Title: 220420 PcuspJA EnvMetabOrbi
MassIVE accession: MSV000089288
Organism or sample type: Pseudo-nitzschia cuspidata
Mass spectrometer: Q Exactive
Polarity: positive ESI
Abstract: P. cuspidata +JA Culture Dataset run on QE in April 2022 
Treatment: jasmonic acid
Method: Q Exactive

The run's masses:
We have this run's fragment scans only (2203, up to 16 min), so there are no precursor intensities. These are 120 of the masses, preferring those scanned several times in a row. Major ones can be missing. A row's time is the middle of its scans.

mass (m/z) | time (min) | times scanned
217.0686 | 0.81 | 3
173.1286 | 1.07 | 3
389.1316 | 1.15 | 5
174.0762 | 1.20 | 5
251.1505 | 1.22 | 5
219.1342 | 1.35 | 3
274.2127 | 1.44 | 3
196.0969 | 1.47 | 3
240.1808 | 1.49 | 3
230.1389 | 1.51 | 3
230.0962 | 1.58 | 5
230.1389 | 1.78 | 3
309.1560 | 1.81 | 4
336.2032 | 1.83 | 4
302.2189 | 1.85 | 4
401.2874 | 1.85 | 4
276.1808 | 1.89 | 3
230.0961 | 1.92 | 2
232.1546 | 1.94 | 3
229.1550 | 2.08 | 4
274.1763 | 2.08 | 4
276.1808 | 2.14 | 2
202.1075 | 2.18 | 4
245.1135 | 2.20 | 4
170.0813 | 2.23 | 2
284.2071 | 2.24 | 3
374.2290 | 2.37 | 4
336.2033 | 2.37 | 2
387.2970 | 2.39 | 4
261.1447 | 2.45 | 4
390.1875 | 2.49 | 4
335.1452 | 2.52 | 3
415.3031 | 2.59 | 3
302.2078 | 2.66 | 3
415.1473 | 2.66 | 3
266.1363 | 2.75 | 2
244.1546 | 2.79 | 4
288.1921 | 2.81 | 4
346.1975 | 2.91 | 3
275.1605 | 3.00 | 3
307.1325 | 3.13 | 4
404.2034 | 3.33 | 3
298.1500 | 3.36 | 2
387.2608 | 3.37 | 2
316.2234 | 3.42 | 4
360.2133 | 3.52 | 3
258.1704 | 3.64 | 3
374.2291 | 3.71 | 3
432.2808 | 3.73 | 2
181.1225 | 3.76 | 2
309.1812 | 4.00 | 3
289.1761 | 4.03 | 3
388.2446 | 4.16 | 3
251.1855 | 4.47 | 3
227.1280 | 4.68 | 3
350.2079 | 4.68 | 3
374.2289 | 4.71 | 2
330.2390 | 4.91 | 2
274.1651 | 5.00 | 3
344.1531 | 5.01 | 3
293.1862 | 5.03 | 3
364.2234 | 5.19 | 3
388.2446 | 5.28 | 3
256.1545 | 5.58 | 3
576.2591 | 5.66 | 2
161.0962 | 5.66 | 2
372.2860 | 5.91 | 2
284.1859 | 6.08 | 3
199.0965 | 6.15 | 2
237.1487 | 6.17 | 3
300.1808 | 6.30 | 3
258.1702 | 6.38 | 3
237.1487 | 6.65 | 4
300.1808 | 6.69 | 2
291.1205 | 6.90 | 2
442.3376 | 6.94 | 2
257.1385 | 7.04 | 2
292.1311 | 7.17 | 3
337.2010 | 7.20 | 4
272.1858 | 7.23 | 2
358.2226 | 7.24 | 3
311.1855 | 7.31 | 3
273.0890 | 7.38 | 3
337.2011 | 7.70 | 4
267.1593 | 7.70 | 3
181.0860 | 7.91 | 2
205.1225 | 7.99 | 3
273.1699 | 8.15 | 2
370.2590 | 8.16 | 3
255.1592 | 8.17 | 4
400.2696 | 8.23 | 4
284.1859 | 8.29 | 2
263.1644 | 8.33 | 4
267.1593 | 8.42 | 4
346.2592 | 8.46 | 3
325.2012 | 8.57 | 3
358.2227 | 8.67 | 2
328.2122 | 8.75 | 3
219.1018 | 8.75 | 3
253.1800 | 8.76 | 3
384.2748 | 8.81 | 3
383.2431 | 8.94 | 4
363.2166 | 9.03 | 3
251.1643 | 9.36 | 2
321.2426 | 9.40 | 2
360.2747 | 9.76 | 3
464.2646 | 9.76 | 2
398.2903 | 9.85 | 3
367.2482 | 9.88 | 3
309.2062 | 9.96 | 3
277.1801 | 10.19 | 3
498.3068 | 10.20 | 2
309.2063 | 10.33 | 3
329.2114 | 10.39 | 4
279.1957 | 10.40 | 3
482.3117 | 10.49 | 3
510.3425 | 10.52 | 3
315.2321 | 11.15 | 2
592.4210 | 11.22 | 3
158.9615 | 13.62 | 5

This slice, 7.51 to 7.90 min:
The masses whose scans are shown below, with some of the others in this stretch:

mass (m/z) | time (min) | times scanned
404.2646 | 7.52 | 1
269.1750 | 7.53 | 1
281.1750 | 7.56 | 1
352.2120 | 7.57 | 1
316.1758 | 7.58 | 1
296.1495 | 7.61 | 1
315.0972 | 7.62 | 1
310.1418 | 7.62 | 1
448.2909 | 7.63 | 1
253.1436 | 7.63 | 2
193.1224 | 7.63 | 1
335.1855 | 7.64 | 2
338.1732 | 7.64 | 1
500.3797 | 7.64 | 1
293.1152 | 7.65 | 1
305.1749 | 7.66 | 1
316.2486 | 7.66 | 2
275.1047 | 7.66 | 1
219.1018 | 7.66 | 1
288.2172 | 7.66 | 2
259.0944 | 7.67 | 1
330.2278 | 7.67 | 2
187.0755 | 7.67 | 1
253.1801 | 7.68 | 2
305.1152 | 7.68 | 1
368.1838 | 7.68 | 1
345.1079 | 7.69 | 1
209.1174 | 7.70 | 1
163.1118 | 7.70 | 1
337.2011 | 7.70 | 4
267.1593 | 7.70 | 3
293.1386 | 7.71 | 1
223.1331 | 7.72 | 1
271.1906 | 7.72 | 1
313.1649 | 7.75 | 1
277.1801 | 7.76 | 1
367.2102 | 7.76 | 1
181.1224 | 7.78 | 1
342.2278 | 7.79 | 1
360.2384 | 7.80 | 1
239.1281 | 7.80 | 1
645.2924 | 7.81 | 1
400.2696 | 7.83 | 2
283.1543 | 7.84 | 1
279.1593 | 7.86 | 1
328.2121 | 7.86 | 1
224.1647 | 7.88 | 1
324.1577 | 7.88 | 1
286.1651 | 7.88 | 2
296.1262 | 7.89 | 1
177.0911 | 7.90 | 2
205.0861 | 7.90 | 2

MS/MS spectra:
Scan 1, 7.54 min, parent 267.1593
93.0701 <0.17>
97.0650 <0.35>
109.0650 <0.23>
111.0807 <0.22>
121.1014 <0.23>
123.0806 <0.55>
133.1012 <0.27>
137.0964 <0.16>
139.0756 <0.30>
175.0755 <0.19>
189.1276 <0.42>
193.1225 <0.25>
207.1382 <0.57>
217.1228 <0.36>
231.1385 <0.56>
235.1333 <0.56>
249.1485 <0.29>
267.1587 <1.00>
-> Composition C15H23O4+; not identified further. (p = 1.00).
Peak assignments:
- m/z 267.1587 C15H23O4+ precursor
- m/z 249.1485 C15H21O3+ loss of H2O
- m/z 235.1333 C14H19O3+ loss of CH4O
- m/z 231.1385 C15H19O2+ loss of 2 H2O
- m/z 217.1228 C14H17O2+
- m/z 207.1382 C13H19O2+ loss of C2H4O2
- m/z 193.1225 C12H17O2+ loss of C3H6O2
- m/z 189.1276 C13H17O+ loss of C2H6O3
- m/z 139.0756 C8H11O2+
- m/z 137.0964 C9H13O+
- m/z 111.0807 C7H11O+
- m/z 109.0650 C7H9O+
- m/z 97.0650 C6H9O+
- m/z 93.0701 C7H9+

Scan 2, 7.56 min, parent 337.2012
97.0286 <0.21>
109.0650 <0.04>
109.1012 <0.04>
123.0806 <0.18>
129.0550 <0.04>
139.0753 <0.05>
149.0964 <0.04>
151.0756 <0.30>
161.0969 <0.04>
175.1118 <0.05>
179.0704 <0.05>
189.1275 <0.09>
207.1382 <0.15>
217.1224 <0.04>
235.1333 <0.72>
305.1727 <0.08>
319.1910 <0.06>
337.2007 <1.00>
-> Composition C19H29O5+; not identified further. (p = 1.00).
Peak assignments:
- m/z 337.2007 C19H29O5+ precursor
- m/z 319.1910 C19H27O4+ loss of H2O
- m/z 235.1333 C14H19O3+
- m/z 217.1224 C14H17O2+
- m/z 207.1382 C13H19O2+
- m/z 189.1275 C13H17O+
- m/z 179.0704 C10H11O3+
- m/z 175.1118 C12H15O+
- m/z 161.0969 C11H13O+
- m/z 151.0756 C9H11O2+
- m/z 149.0964 C10H13O+
- m/z 139.0753 C8H11O2+
- m/z 129.0550 C6H9O3+
- m/z 109.1012 C8H13+
- m/z 109.0650 C7H9O+
- m/z 97.0286 C5H5O2+

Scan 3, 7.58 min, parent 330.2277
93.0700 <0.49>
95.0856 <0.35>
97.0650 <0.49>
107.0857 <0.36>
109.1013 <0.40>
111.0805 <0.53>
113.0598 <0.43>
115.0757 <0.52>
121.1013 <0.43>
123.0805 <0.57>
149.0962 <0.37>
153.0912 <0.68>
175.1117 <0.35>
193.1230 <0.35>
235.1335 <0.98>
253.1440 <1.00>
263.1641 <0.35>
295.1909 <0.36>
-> Tentative composition C17H32NO5+. (p = 0.86).
Peak assignments:
- m/z 295.1909 C17H27O4+ loss of H2O + NH3
- m/z 263.1641 C16H23O3+
- m/z 253.1440 C14H21O4+
- m/z 235.1335 C14H19O3+
- m/z 175.1117 C12H15O+
- m/z 153.0912 C9H13O2+
- m/z 149.0962 C10H13O+
- m/z 115.0757 C6H11O2+
- m/z 113.0598 C6H9O2+
- m/z 111.0805 C7H11O+
- m/z 109.1013 C8H13+
- m/z 107.0857 C8H11+
- m/z 97.0650 C6H9O+
- m/z 95.0856 C7H11+
- m/z 93.0700 C7H9+

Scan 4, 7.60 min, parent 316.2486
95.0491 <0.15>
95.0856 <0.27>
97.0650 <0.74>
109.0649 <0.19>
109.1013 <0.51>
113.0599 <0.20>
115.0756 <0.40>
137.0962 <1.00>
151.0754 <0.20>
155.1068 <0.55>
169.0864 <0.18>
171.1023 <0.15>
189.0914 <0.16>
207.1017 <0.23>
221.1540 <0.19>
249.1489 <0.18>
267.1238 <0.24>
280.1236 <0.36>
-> Likely formula C17H30O4 ([M+NH4]+, ion C17H34NO4+). (p = 0.92).
Peak assignments:
- m/z 221.1540 C14H21O2+
- m/z 171.1023 C9H15O3+
- m/z 169.0864 C9H13O3+
- m/z 155.1068 C9H15O2+
- m/z 151.0754 C9H11O2+
- m/z 137.0962 C9H13O+
- m/z 115.0756 C6H11O2+
- m/z 113.0599 C6H9O2+
- m/z 109.1013 C8H13+
- m/z 109.0649 C7H9O+
- m/z 97.0650 C6H9O+
- m/z 95.0856 C7H11+
- m/z 95.0491 C6H7O+

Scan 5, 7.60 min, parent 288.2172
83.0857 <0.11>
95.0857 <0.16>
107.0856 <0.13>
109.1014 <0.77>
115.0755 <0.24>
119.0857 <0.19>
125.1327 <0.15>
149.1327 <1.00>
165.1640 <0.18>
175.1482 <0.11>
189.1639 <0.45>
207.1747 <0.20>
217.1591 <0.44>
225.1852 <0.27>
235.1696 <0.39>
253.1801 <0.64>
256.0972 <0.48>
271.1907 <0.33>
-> Composition C15H30NO4+; not identified further. (p = 1.00).
Peak assignments:
- m/z 271.1907 C15H27O4+ loss of NH3
- m/z 253.1801 C15H25O3+ loss of H2O + NH3
- m/z 235.1696 C15H23O2+ loss of 2 H2O + NH3
- m/z 225.1852 C14H25O2+ loss of CH5NO2
- m/z 217.1591 C15H21O+
- m/z 207.1747 C14H23O+
- m/z 189.1639 C14H21+
- m/z 175.1482 C13H19+
- m/z 165.1640 C12H21+
- m/z 149.1327 C11H17+
- m/z 125.1327 C9H17+
- m/z 119.0857 C9H11+
- m/z 115.0755 C6H11O2+
- m/z 109.1014 C8H13+
- m/z 107.0856 C8H11+
- m/z 95.0857 C7H11+
- m/z 83.0857 C6H11+

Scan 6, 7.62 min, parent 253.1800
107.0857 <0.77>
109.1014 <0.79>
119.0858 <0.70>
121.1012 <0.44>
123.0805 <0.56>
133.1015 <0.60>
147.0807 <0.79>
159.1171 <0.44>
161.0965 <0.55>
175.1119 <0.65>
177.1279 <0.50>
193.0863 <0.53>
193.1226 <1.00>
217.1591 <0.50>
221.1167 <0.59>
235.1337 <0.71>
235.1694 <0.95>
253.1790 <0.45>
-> Composition C15H25O3+; not identified further. (p = 1.00).
Peak assignments:
- m/z 253.1790 C15H25O3+ precursor
- m/z 235.1694 C15H23O2+ loss of H2O
- m/z 217.1591 C15H21O+ loss of 2 H2O
- m/z 193.1226 C12H17O2+ loss of C3H8O
- m/z 177.1279 C12H17O+ loss of C3H8O2
- m/z 175.1119 C12H15O+
- m/z 159.1171 C12H15+
- m/z 119.0858 C9H11+
- m/z 109.1014 C8H13+
- m/z 107.0857 C8H11+

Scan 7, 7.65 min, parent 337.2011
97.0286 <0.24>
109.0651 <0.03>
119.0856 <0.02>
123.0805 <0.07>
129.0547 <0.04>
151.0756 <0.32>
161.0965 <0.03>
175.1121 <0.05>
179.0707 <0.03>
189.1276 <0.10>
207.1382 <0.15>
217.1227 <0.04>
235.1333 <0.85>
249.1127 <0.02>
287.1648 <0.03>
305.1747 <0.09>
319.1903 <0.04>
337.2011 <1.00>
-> Likely formula C19H28O5 ([M+H]+, ion C19H29O5+). (p = 0.82).
Peak assignments:
- m/z 337.2011 C19H29O5+ precursor
- m/z 319.1903 C19H27O4+ loss of H2O
- m/z 305.1747 C18H25O4+ loss of CH4O
- m/z 235.1333 C14H19O3+
- m/z 217.1227 C14H17O2+
- m/z 207.1382 C13H19O2+
- m/z 189.1276 C13H17O+
- m/z 175.1121 C12H15O+
- m/z 151.0756 C9H11O2+
- m/z 129.0547 C6H9O3+
- m/z 97.0286 C5H5O2+

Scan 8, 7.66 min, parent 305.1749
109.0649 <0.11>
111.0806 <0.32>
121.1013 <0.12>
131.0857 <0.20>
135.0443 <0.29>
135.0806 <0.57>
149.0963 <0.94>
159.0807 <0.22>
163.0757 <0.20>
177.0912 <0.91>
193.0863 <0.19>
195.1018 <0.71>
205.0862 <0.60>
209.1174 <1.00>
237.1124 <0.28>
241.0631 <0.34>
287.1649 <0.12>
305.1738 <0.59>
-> Composition C18H25O4+; not identified further. (p = 0.97).
Peak assignments:
- m/z 305.1738 C18H25O4+ precursor
- m/z 287.1649 C18H23O3+ loss of H2O
- m/z 237.1124 C13H17O4+ loss of C5H8
- m/z 209.1174 C12H17O3+ loss of C6H8O
- m/z 205.0862 C12H13O3+
- m/z 195.1018 C11H15O3+
- m/z 193.0863 C11H13O3+
- m/z 177.0912 C11H13O2+
- m/z 163.0757 C10H11O2+
- m/z 159.0807 C11H11O+
- m/z 149.0963 C10H13O+
- m/z 135.0806 C9H11O+
- m/z 135.0443 C8H7O2+
- m/z 131.0857 C10H11+
- m/z 111.0806 C7H11O+
- m/z 109.0649 C7H9O+

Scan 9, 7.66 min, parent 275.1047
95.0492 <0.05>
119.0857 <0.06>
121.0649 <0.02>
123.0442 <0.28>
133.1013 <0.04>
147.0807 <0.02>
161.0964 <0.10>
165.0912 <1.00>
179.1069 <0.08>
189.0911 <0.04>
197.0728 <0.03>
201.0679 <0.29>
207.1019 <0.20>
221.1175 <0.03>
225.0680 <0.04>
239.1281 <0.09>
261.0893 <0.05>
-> Likely formula C13H19ClO4 ([M+H]+, ion C13H20ClO4+). (p = 0.85).
Peak assignments:
- m/z 261.0893 C12H18ClO4+ loss of CH2
- m/z 239.1281 C13H19O4+ loss of HCl
- m/z 225.0680 C12H14ClO2+
- m/z 207.1019 C12H15O3+
- m/z 201.0679 C10H14ClO2+ loss of C3H6O2
- m/z 189.0911 C12H13O2+
- m/z 179.1069 C11H15O2+ loss of C2H5ClO2
- m/z 165.0912 C10H13O2+
- m/z 161.0964 C11H13O+
- m/z 123.0442 C7H7O2+
- m/z 119.0857 C9H11+
- m/z 95.0492 C6H7O+

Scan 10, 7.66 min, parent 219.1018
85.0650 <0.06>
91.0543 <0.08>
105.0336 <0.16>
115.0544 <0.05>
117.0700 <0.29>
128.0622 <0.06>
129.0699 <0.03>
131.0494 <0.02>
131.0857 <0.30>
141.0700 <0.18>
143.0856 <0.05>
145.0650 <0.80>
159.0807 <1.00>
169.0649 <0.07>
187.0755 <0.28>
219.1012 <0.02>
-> Composition C13H15O3+; not identified further. (p = 1.00).
Peak assignments:
- m/z 219.1012 C13H15O3+ precursor
- m/z 187.0755 C12H11O2+ loss of CH4O
- m/z 169.0649 C12H9O+
- m/z 159.0807 C11H11O+ loss of C2H4O2
- m/z 145.0650 C10H9O+ loss of C3H6O2
- m/z 143.0856 C11H11+ loss of C2H4O3
- m/z 141.0700 C11H9+ loss of C2H6O3
- m/z 131.0857 C10H11+ loss of C3H4O3
- m/z 117.0700 C9H9+
- m/z 115.0544 C9H7+
- m/z 105.0336 C7H5O+
- m/z 91.0543 C7H7+
- m/z 85.0650 C5H9O+

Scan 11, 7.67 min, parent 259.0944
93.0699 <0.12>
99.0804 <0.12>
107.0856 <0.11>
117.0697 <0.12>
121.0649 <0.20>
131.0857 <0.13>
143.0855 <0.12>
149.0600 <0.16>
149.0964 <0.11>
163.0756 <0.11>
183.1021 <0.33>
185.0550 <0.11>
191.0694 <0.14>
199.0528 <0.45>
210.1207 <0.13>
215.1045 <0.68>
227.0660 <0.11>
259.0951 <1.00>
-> Tentative composition C13H16NaO4+. (p = 0.56).
Peak assignments:
- m/z 259.0951 C13H16NaO4+ precursor
- m/z 215.1045 C12H16NaO2+ loss of CO2
- m/z 183.1021 C10H15O3+ loss of C3HNaO
- m/z 163.0756 C10H11O2+ loss of C3H5NaO2
- m/z 149.0964 C10H13O+
- m/z 149.0600 C9H9O2+
- m/z 143.0855 C11H11+
- m/z 131.0857 C10H11+
- m/z 121.0649 C8H9O+
- m/z 117.0697 C9H9+
- m/z 107.0856 C8H11+
- m/z 99.0804 C6H11O+
- m/z 93.0699 C7H9+

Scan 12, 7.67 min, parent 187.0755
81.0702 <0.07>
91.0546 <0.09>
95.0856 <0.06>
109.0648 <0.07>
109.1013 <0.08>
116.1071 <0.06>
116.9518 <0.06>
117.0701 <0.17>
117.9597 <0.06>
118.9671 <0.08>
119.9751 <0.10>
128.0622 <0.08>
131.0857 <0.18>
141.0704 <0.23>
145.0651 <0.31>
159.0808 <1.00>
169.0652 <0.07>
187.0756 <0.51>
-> Composition C12H11O2+; not identified further. (p = 1.00).
Peak assignments:
- m/z 187.0756 C12H11O2+ precursor
- m/z 169.0652 C12H9O+ loss of H2O
- m/z 159.0808 C11H11O+ loss of CO
- m/z 145.0651 C10H9O+ loss of C2H2O
- m/z 141.0704 C11H9+ loss of CH2O2
- m/z 131.0857 C10H11+ loss of C2O2
- m/z 117.0701 C9H9+ loss of C3H2O2
- m/z 91.0546 C7H7+ loss of C5H4O2

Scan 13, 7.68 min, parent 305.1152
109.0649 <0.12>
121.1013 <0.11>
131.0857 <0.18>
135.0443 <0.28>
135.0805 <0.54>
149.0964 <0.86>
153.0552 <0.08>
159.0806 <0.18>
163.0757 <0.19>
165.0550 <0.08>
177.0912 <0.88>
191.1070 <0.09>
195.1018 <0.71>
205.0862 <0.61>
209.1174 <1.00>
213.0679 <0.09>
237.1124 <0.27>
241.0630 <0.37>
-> Composition C15H22KO4+; not identified further. This ion alone may not settle the call. (p = 0.93).
Peak assignments:
- m/z 241.0630 C13H14KO2+
- m/z 237.1124 C13H17O4+ loss of C2H5K
- m/z 213.0679 C12H14KO+ loss of C3H8O3
- m/z 209.1174 C12H17O3+ loss of C3H5KO
- m/z 205.0862 C12H13O3+
- m/z 195.1018 C11H15O3+
- m/z 191.1070 C12H15O2+
- m/z 177.0912 C11H13O2+
- m/z 165.0550 C9H9O3+
- m/z 163.0757 C10H11O2+
- m/z 159.0806 C11H11O+
- m/z 153.0552 C8H9O3+
- m/z 149.0964 C10H13O+
- m/z 135.0805 C9H11O+
- m/z 135.0443 C8H7O2+
- m/z 131.0857 C10H11+
- m/z 109.0649 C7H9O+

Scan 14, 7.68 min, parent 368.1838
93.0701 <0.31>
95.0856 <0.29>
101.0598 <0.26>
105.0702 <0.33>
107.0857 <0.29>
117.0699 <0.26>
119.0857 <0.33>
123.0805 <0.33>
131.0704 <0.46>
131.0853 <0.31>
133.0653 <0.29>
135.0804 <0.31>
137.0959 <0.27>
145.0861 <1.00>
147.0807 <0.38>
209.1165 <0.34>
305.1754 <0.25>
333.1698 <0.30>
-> Tentative composition C17H31KNO5+. This ion alone may not settle the call. (p = 0.66).
Peak assignments:
- m/z 333.1698 C17H28KNO3+•
- m/z 209.1165 C12H17O3+
- m/z 147.0807 C10H11O+
- m/z 145.0861 C7H13O3+
- m/z 137.0959 C9H13O+
- m/z 135.0804 C9H11O+
- m/z 133.0653 C9H9O+
- m/z 131.0853 C10H11+
- m/z 131.0704 C6H11O3+
- m/z 119.0857 C9H11+
- m/z 117.0699 C9H9+
- m/z 107.0857 C8H11+
- m/z 105.0702 C8H9+
- m/z 101.0598 C5H9O2+
- m/z 95.0856 C7H11+
- m/z 93.0701 C7H9+

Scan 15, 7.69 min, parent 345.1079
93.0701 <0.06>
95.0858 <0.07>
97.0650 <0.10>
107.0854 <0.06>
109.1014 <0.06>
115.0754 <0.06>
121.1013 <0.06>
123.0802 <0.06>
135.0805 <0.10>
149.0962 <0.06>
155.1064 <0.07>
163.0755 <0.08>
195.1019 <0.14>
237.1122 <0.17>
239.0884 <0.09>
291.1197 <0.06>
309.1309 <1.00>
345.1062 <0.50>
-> Mass differences fit HCl to 309.1309. Small ions: 155.1064 C9H15O2+, 149.0962 C10H13O+, 135.0805 C9H11O+, 115.0754 C6H11O2+, 109.1014 C8H13+, 107.0854 C8H11+, 97.0650 C6H9O+, 95.0858 C7H11+, 93.0701 C7H9+. No confident formula. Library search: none.

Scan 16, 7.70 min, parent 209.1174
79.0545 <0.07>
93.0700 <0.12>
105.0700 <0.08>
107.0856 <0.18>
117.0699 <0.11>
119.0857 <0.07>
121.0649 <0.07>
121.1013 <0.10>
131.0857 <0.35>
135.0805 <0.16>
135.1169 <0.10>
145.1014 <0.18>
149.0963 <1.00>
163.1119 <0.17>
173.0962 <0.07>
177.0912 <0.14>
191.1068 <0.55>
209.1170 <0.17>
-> Composition C12H17O3+; not identified further. (p = 1.00).
Peak assignments:
- m/z 209.1170 C12H17O3+ precursor
- m/z 191.1068 C12H15O2+ loss of H2O
- m/z 177.0912 C11H13O2+ loss of CH4O
- m/z 173.0962 C12H13O+ loss of 2 H2O
- m/z 163.1119 C11H15O+ loss of CH2O2
- m/z 149.0963 C10H13O+ loss of C2H4O2
- m/z 145.1014 C11H13+ loss of CH2O2 + H2O
- m/z 135.1169 C10H15+ loss of C2H2O3
- m/z 135.0805 C9H11O+ loss of C3H6O2
- m/z 131.0857 C10H11+ loss of C2H6O3
- m/z 121.0649 C8H9O+ loss of C4H8O2
- m/z 119.0857 C9H11+ loss of C3H6O3
- m/z 117.0699 C9H9+ loss of C3H8O3
- m/z 107.0856 C8H11+
- m/z 105.0700 C8H9+
- m/z 93.0700 C7H9+
- m/z 79.0545 C6H7+

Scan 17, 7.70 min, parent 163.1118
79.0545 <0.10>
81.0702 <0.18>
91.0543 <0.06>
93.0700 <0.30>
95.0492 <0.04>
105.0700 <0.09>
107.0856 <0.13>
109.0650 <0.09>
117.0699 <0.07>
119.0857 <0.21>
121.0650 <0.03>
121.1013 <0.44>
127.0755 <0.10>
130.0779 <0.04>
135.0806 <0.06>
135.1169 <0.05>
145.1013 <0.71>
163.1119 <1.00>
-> Composition C11H15O+; not identified further. (p = 1.00).
Peak assignments:
- m/z 163.1119 C11H15O+ precursor
- m/z 145.1013 C11H13+ loss of H2O
- m/z 135.1169 C10H15+ loss of CO
- m/z 135.0806 C9H11O+ loss of C2H4
- m/z 121.0650 C8H9O+ loss of C3H6
- m/z 119.0857 C9H11+ loss of C2H4O
- m/z 117.0699 C9H9+ loss of C2H6O
- m/z 109.0650 C7H9O+ loss of C4H6
- m/z 107.0856 C8H11+ loss of C3H4O
- m/z 105.0700 C8H9+ loss of C3H6O
- m/z 95.0492 C6H7O+ loss of C5H8
- m/z 93.0700 C7H9+ loss of C4H6O
- m/z 91.0543 C7H7+ loss of C4H8O
- m/z 81.0702 C6H9+ loss of C5H6O
- m/z 79.0545 C6H7+ loss of C5H8O

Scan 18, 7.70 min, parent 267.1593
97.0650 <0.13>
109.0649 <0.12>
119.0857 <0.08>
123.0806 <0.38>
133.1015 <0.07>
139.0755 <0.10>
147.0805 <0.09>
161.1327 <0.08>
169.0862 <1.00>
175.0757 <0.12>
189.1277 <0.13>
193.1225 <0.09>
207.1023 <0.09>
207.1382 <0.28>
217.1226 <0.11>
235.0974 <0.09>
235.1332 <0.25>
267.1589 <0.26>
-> Composition C15H23O4+; not identified further. (p = 1.00).
Peak assignments:
- m/z 267.1589 C15H23O4+ precursor
- m/z 235.1332 C14H19O3+ loss of CH4O
- m/z 217.1226 C14H17O2+
- m/z 207.1382 C13H19O2+ loss of C2H4O2
- m/z 207.1023 C12H15O3+ loss of C3H8O
- m/z 193.1225 C12H17O2+ loss of C3H6O2
- m/z 189.1277 C13H17O+ loss of C2H6O3
- m/z 169.0862 C9H13O3+ loss of C6H10O
- m/z 161.1327 C12H17+
- m/z 147.0805 C10H11O+
- m/z 139.0755 C8H11O2+
- m/z 119.0857 C9H11+
- m/z 109.0649 C7H9O+
- m/z 97.0650 C6H9O+

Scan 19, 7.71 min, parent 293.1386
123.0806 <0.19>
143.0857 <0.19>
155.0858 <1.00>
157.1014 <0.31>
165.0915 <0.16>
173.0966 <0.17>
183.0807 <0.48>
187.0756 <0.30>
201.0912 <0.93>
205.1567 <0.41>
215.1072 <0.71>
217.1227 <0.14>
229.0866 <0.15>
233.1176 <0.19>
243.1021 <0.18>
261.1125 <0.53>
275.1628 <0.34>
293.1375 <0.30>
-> Likely formula C16H20O5 ([M+H]+, ion C16H21O5+). (p = 0.74).
Ranked candidates for C16H20O5 [M+H]+:
- COC(=O)C1C2CC34CC5C(CC3(CC21)O4)C5C(=O)OC 17%
- COC(=O)C1(C(=O)OC)CC2C(=C(C)C)C3C=CC2(C1)O3 6%
- COCC12C3CC=C(C)C1CC(=O)OC2C(OC)=CC3=O 5%
- C=C(C)C1=CC(C(=O)OC)(C(=O)OC)C2CC(O)C=CC12 4%
- not listed 68%
Peak assignments:
- m/z 293.1375 C16H21O5+ precursor
- m/z 261.1125 C15H17O4+ loss of CH4O
- m/z 243.1021 C15H15O3+
- m/z 233.1176 C14H17O3+ loss of C2H4O2
- m/z 229.0866 C14H13O3+
- m/z 217.1227 C14H17O2+ loss of C2H4O3
- m/z 215.1072 C14H15O2+ loss of C2H6O3
- m/z 201.0912 C13H13O2+ loss of C3H8O3
- m/z 187.0756 C12H11O2+
- m/z 183.0807 C13H11O+
- m/z 173.0966 C12H13O+
- m/z 165.0915 C10H13O2+
- m/z 157.1014 C12H13+
- m/z 155.0858 C12H11+
- m/z 143.0857 C11H11+

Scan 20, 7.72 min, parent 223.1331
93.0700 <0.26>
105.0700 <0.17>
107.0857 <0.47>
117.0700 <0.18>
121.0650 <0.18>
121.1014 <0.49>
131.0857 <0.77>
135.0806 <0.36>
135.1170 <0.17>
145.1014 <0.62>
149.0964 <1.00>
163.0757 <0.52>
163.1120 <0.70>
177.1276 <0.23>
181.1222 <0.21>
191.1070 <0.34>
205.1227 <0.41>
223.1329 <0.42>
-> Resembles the [M+H]+ spectrum of Methyl jasmonate (CCC=CCC1C(=O)CCC1CC(=O)OC, m/z 225.1485); the precursor differs by -H2. Likely C13H18O3, observed as [M+H]+. Treat the relationship as a lead only.
Peak assignments:
- m/z 223.1329 C13H19O3+ precursor
- m/z 205.1227 C13H17O2+ loss of H2O
- m/z 191.1070 C12H15O2+ loss of CH4O
- m/z 163.1120 C11H15O+ loss of C2H4O2
- m/z 163.0757 C10H11O2+ loss of C3H8O
- m/z 149.0964 C10H13O+ loss of C3H6O2
- m/z 145.1014 C11H13+ loss of C2H6O3
- m/z 131.0857 C10H11+ loss of C3H8O3
- m/z 121.0650 C8H9O+
- m/z 117.0700 C9H9+
- m/z 107.0857 C8H11+
- m/z 105.0700 C8H9+
- m/z 93.0700 C7H9+

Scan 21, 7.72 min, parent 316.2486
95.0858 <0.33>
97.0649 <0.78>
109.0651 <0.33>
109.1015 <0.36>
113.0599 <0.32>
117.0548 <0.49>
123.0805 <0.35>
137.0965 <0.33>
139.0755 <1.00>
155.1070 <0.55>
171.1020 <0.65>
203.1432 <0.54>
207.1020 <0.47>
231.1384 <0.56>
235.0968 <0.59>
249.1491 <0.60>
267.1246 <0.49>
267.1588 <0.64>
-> Likely formula C17H30O4 ([M+NH4]+, ion C17H34NO4+). (p = 0.82).
Peak assignments:
- m/z 203.1432 C14H19O+
- m/z 171.1020 C9H15O3+
- m/z 155.1070 C9H15O2+
- m/z 139.0755 C8H11O2+
- m/z 137.0965 C9H13O+
- m/z 117.0548 C5H9O3+
- m/z 113.0599 C6H9O2+
- m/z 109.1015 C8H13+
- m/z 109.0651 C7H9O+
- m/z 97.0649 C6H9O+
- m/z 95.0858 C7H11+

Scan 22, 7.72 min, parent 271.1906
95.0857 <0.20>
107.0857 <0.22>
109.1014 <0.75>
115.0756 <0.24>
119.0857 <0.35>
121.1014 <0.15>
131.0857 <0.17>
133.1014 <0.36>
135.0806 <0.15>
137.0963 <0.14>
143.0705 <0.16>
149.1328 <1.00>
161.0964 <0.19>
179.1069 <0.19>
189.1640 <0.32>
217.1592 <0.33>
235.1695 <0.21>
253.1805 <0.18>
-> Composition C15H27O4+; not identified further. (p = 1.00).
Peak assignments:
- m/z 253.1805 C15H25O3+ loss of H2O
- m/z 235.1695 C15H23O2+ loss of 2 H2O
- m/z 217.1592 C15H21O+ loss of 3 H2O
- m/z 189.1640 C14H21+
- m/z 149.1328 C11H17+
- m/z 143.0705 C7H11O3+
- m/z 137.0963 C9H13O+
- m/z 135.0806 C9H11O+
- m/z 131.0857 C10H11+
- m/z 119.0857 C9H11+
- m/z 115.0756 C6H11O2+
- m/z 109.1014 C8H13+
- m/z 107.0857 C8H11+
- m/z 95.0857 C7H11+

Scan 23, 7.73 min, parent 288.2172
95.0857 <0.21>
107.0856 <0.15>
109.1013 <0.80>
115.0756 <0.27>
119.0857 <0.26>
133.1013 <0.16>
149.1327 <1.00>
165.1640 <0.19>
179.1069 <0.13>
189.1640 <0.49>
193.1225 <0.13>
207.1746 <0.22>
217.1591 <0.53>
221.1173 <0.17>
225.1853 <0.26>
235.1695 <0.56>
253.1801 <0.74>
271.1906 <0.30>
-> Composition C15H30NO4+; not identified further. (p = 1.00).
Peak assignments:
- m/z 271.1906 C15H27O4+ loss of NH3
- m/z 253.1801 C15H25O3+ loss of H2O + NH3
- m/z 235.1695 C15H23O2+ loss of 2 H2O + NH3
- m/z 225.1853 C14H25O2+ loss of CH5NO2
- m/z 217.1591 C15H21O+
- m/z 207.1746 C14H23O+
- m/z 193.1225 C12H17O2+
- m/z 189.1640 C14H21+
- m/z 165.1640 C12H21+
- m/z 149.1327 C11H17+
- m/z 119.0857 C9H11+
- m/z 115.0756 C6H11O2+
- m/z 109.1013 C8H13+
- m/z 107.0856 C8H11+
- m/z 95.0857 C7H11+

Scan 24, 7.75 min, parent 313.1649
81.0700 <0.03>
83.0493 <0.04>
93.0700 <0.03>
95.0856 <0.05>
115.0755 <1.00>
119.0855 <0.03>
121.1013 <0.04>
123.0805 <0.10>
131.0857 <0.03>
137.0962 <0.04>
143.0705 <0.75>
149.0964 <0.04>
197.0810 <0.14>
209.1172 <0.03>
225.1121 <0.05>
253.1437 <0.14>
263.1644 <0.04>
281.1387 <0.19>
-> Likely formula C16H24O6 ([M+H]+, ion C16H25O6+). (p = 0.86).
Peak assignments:
- m/z 281.1387 C15H21O5+ loss of CH4O
- m/z 253.1437 C14H21O4+ loss of C2H4O2
- m/z 225.1121 C12H17O4+ loss of C4H8O2
- m/z 197.0810 C10H13O4+
- m/z 143.0705 C7H11O3+
- m/z 137.0962 C9H13O+
- m/z 115.0755 C6H11O2+
- m/z 95.0856 C7H11+

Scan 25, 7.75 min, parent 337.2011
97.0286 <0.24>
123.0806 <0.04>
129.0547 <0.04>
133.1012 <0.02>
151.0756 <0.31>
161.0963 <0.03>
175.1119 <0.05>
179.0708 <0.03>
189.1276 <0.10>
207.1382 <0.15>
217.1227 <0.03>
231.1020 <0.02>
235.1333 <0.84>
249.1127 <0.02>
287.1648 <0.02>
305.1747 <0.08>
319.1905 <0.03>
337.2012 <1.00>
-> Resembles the [M+H-H2O]+ spectrum of 1-[4,5-bis(hydroxymethyl)-3-methoxy-2-methylphenoxy]-3-methylbutane-2,3-diol (COc1c(C)c(OCC(O)C(C)(C)O)cc(CO)c1CO, m/z 283.1540); the precursor differs by +C4H6. Ion formula C19H29O5+. The formula is firmer than the structure.
Peak assignments:
- m/z 337.2012 C19H29O5+ precursor
- m/z 235.1333 C14H19O3+
- m/z 217.1227 C14H17O2+
- m/z 207.1382 C13H19O2+
- m/z 189.1276 C13H17O+
- m/z 179.0708 C10H11O3+
- m/z 175.1119 C12H15O+
- m/z 161.0963 C11H13O+
- m/z 151.0756 C9H11O2+

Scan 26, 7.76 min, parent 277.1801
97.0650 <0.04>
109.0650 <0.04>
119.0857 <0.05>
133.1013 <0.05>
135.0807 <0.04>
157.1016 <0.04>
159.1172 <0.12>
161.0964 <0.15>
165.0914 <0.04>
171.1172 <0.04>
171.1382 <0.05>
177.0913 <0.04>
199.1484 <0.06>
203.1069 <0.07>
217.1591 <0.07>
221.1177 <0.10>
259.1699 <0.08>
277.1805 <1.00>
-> Composition C17H25O3+; not identified further. (p = 1.00).
Peak assignments:
- m/z 277.1805 C17H25O3+ precursor
- m/z 259.1699 C17H23O2+ loss of H2O
- m/z 221.1177 C13H17O3+ loss of C4H8
- m/z 217.1591 C15H21O+ loss of C2H4O2
- m/z 203.1069 C13H15O2+ loss of C4H10O
- m/z 199.1484 C15H19+ loss of C2H6O3
- m/z 177.0913 C11H13O2+
- m/z 171.1382 C10H19O2+
- m/z 171.1172 C13H15+
- m/z 165.0914 C10H13O2+
- m/z 161.0964 C11H13O+
- m/z 159.1172 C12H15+
- m/z 157.1016 C12H13+
- m/z 135.0807 C9H11O+
- m/z 119.0857 C9H11+
- m/z 109.0650 C7H9O+
- m/z 97.0650 C6H9O+

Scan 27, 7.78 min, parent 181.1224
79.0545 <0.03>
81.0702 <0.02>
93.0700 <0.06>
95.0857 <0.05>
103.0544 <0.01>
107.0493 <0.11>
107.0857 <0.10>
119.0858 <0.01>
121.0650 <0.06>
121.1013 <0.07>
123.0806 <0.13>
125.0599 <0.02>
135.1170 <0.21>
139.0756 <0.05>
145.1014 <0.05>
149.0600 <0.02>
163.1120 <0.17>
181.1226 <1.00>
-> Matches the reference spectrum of Dihydroactinidiolide. Formula C11H16O2, ion [M+H]+, structure CC1(C)CCCC2(C)OC(=O)C=C12. (Organoheterocyclic compounds > Benzofurans).
Peak assignments:
- m/z 181.1226 C11H17O2+ precursor
- m/z 163.1120 C11H15O+ loss of H2O
- m/z 145.1014 C11H13+ loss of 2 H2O
- m/z 139.0756 C8H11O2+ loss of C3H6
- m/z 135.1170 C10H15+ loss of CH2O2
- m/z 125.0599 C7H9O2+ loss of C4H8
- m/z 121.0650 C8H9O+ loss of C3H8O
- m/z 119.0858 C9H11+ loss of C2H6O2
- m/z 107.0857 C8H11+ loss of C3H6O2
- m/z 107.0493 C7H7O+ loss of C4H10O
- m/z 95.0857 C7H11+ loss of C4H6O2
- m/z 93.0700 C7H9+ loss of C4H8O2
- m/z 81.0702 C6H9+
- m/z 79.0545 C6H7+

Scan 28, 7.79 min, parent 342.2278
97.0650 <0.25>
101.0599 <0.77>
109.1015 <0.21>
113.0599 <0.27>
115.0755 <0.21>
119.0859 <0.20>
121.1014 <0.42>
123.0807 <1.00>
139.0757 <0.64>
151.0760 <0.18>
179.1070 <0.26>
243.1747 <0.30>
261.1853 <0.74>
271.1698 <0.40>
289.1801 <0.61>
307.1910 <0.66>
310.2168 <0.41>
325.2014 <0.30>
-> Composition C18H32NO5+; not identified further. (p = 1.00).
Peak assignments:
- m/z 325.2014 C18H29O5+ loss of NH3
- m/z 307.1910 C18H27O4+ loss of H2O + NH3
- m/z 289.1801 C18H25O3+ loss of 2 H2O + NH3
- m/z 271.1698 C18H23O2+
- m/z 261.1853 C17H25O2+
- m/z 243.1747 C17H23O+
- m/z 179.1070 C11H15O2+
- m/z 151.0760 C9H11O2+
- m/z 139.0757 C8H11O2+
- m/z 119.0859 C9H11+
- m/z 115.0755 C6H11O2+
- m/z 113.0599 C6H9O2+
- m/z 109.1015 C8H13+
- m/z 101.0599 C5H9O2+
- m/z 97.0650 C6H9O+

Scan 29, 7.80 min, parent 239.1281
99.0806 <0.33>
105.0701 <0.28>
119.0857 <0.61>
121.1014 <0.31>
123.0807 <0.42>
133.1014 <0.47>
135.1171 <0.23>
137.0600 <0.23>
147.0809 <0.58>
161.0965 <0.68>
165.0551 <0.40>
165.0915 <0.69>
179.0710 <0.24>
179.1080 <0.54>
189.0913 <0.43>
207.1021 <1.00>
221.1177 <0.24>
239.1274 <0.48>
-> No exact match. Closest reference: Methyl jasmonate, CCC=CCC1C(=O)CCC1CC(=O)OC ([M+H]+ 225.1485), shifted by +13.9793 (+O -H2). That gives C13H18O4 ([M+H]+). The scaffold is a hypothesis.
Peak assignments:
- m/z 239.1274 C13H19O4+ precursor
- m/z 221.1177 C13H17O3+ loss of H2O
- m/z 207.1021 C12H15O3+ loss of CH4O
- m/z 189.0913 C12H13O2+
- m/z 179.0710 C10H11O3+ loss of C3H8O
- m/z 165.0915 C10H13O2+ loss of C3H6O2
- m/z 165.0551 C9H9O3+ loss of C4H10O
- m/z 161.0965 C11H13O+ loss of C2H6O3
- m/z 147.0809 C10H11O+ loss of C3H8O3
- m/z 137.0600 C8H9O2+
- m/z 119.0857 C9H11+
- m/z 105.0701 C8H9+

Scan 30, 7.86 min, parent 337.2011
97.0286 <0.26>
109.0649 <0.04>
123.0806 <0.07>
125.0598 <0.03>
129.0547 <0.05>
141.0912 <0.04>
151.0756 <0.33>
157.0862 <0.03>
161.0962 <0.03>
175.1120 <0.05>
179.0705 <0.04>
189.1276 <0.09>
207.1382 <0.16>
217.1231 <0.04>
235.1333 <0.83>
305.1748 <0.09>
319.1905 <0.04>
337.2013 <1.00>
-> Likely formula C19H28O5 ([M+H]+, ion C19H29O5+). (p = 0.82).
Peak assignments:
- m/z 337.2013 C19H29O5+ precursor
- m/z 319.1905 C19H27O4+ loss of H2O
- m/z 305.1748 C18H25O4+ loss of CH4O
- m/z 235.1333 C14H19O3+
- m/z 217.1231 C14H17O2+
- m/z 207.1382 C13H19O2+
- m/z 189.1276 C13H17O+
- m/z 179.0705 C10H11O3+
- m/z 175.1120 C12H15O+
- m/z 161.0962 C11H13O+
- m/z 151.0756 C9H11O2+
- m/z 141.0912 C8H13O2+
- m/z 129.0547 C6H9O3+
- m/z 109.0649 C7H9O+
- m/z 97.0286 C5H5O2+

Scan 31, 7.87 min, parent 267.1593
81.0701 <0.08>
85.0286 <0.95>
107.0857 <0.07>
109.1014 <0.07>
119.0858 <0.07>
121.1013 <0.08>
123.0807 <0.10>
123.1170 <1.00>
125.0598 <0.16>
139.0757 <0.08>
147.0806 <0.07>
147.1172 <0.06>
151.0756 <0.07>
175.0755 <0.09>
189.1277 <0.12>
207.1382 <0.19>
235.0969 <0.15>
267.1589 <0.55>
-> Composition C15H23O4+; not identified further. (p = 1.00).
Peak assignments:
- m/z 267.1589 C15H23O4+ precursor
- m/z 207.1382 C13H19O2+ loss of C2H4O2
- m/z 189.1277 C13H17O+ loss of C2H6O3
- m/z 151.0756 C9H11O2+
- m/z 147.1172 C11H15+
- m/z 147.0806 C10H11O+
- m/z 139.0757 C8H11O2+
- m/z 125.0598 C7H9O2+
- m/z 123.1170 C9H15+
- m/z 119.0858 C9H11+
- m/z 109.1014 C8H13+
- m/z 107.0857 C8H11+
- m/z 85.0286 C4H5O2+
- m/z 81.0701 C6H9+

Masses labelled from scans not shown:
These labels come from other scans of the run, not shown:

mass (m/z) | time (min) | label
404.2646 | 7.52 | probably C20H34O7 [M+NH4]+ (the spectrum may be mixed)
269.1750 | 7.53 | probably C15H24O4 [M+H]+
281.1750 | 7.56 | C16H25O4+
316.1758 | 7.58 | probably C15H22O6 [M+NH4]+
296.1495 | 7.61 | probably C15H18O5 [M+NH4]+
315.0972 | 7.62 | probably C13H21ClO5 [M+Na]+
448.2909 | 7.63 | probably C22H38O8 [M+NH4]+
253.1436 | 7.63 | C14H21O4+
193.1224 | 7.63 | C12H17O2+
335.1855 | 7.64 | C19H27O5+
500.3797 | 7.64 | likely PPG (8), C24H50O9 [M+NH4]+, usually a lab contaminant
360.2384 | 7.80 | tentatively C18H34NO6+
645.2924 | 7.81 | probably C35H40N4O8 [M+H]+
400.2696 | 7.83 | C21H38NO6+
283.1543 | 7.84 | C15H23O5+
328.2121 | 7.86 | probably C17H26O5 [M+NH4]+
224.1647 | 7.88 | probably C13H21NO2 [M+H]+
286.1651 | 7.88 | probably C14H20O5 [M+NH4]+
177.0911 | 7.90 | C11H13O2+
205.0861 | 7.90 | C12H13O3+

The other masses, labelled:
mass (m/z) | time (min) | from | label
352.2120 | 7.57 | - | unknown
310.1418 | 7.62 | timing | probably [M+NH4]+ of the molecule that gives 315.0972 (C13H21ClO5)
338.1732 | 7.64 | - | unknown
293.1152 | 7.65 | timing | probably [M+H]+ of the molecule that gives 315.0972 (C13H21ClO5)
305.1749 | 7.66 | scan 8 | C18H25O4+
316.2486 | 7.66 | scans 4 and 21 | probably C17H30O4 [M+NH4]+
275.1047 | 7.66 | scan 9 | probably C13H19ClO4 [M+H]+
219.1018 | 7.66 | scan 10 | C13H15O3+
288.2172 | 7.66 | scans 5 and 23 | C15H30NO4+
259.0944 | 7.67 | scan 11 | tentatively C13H16NaO4+
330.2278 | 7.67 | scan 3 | tentatively C17H32NO5+
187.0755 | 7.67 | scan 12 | C12H11O2+
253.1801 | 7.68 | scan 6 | C15H25O3+
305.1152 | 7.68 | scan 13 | probably C15H22KO4+
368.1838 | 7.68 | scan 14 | tentatively C17H31KNO5+
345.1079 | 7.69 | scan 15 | unknown
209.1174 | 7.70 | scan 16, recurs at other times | C12H17O3+ (perhaps background, or a peak's tail)
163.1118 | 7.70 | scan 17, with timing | probably [M+H-H2O]+ of the molecule that gives 181.1224 (putatively Dihydroactinidiolide)
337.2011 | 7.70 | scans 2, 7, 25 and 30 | probably C19H28O5 [M+H]+
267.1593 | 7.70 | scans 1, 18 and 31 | C15H23O4+
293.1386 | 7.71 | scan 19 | probably C16H20O5 [M+H]+
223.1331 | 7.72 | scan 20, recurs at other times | probably C13H18O3 [M+H]+ (perhaps background, or a peak's tail)
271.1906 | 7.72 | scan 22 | C15H27O4+
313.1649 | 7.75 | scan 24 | probably C16H24O6 [M+H]+
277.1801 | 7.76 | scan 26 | C17H25O3+
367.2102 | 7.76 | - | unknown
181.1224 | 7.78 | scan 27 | putatively Dihydroactinidiolide, C11H16O2 [M+H]+
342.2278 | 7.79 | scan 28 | C18H32NO5+
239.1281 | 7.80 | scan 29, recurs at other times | probably C13H18O4 [M+H]+ (perhaps background, or a peak's tail)
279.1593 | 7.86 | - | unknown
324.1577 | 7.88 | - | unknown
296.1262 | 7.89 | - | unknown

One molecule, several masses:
- At 7.62 min, 3 masses probably come from one molecule, C13H21ClO5: 315.0972 [M+Na]+, 293.1152 [M+H]+ and 310.1418 [M+NH4]+.
- At 7.78 min, 2 masses probably come from one molecule, putatively Dihydroactinidiolide (C11H16O2): 181.1224 [M+H]+ and 163.1118 [M+H-H2O]+.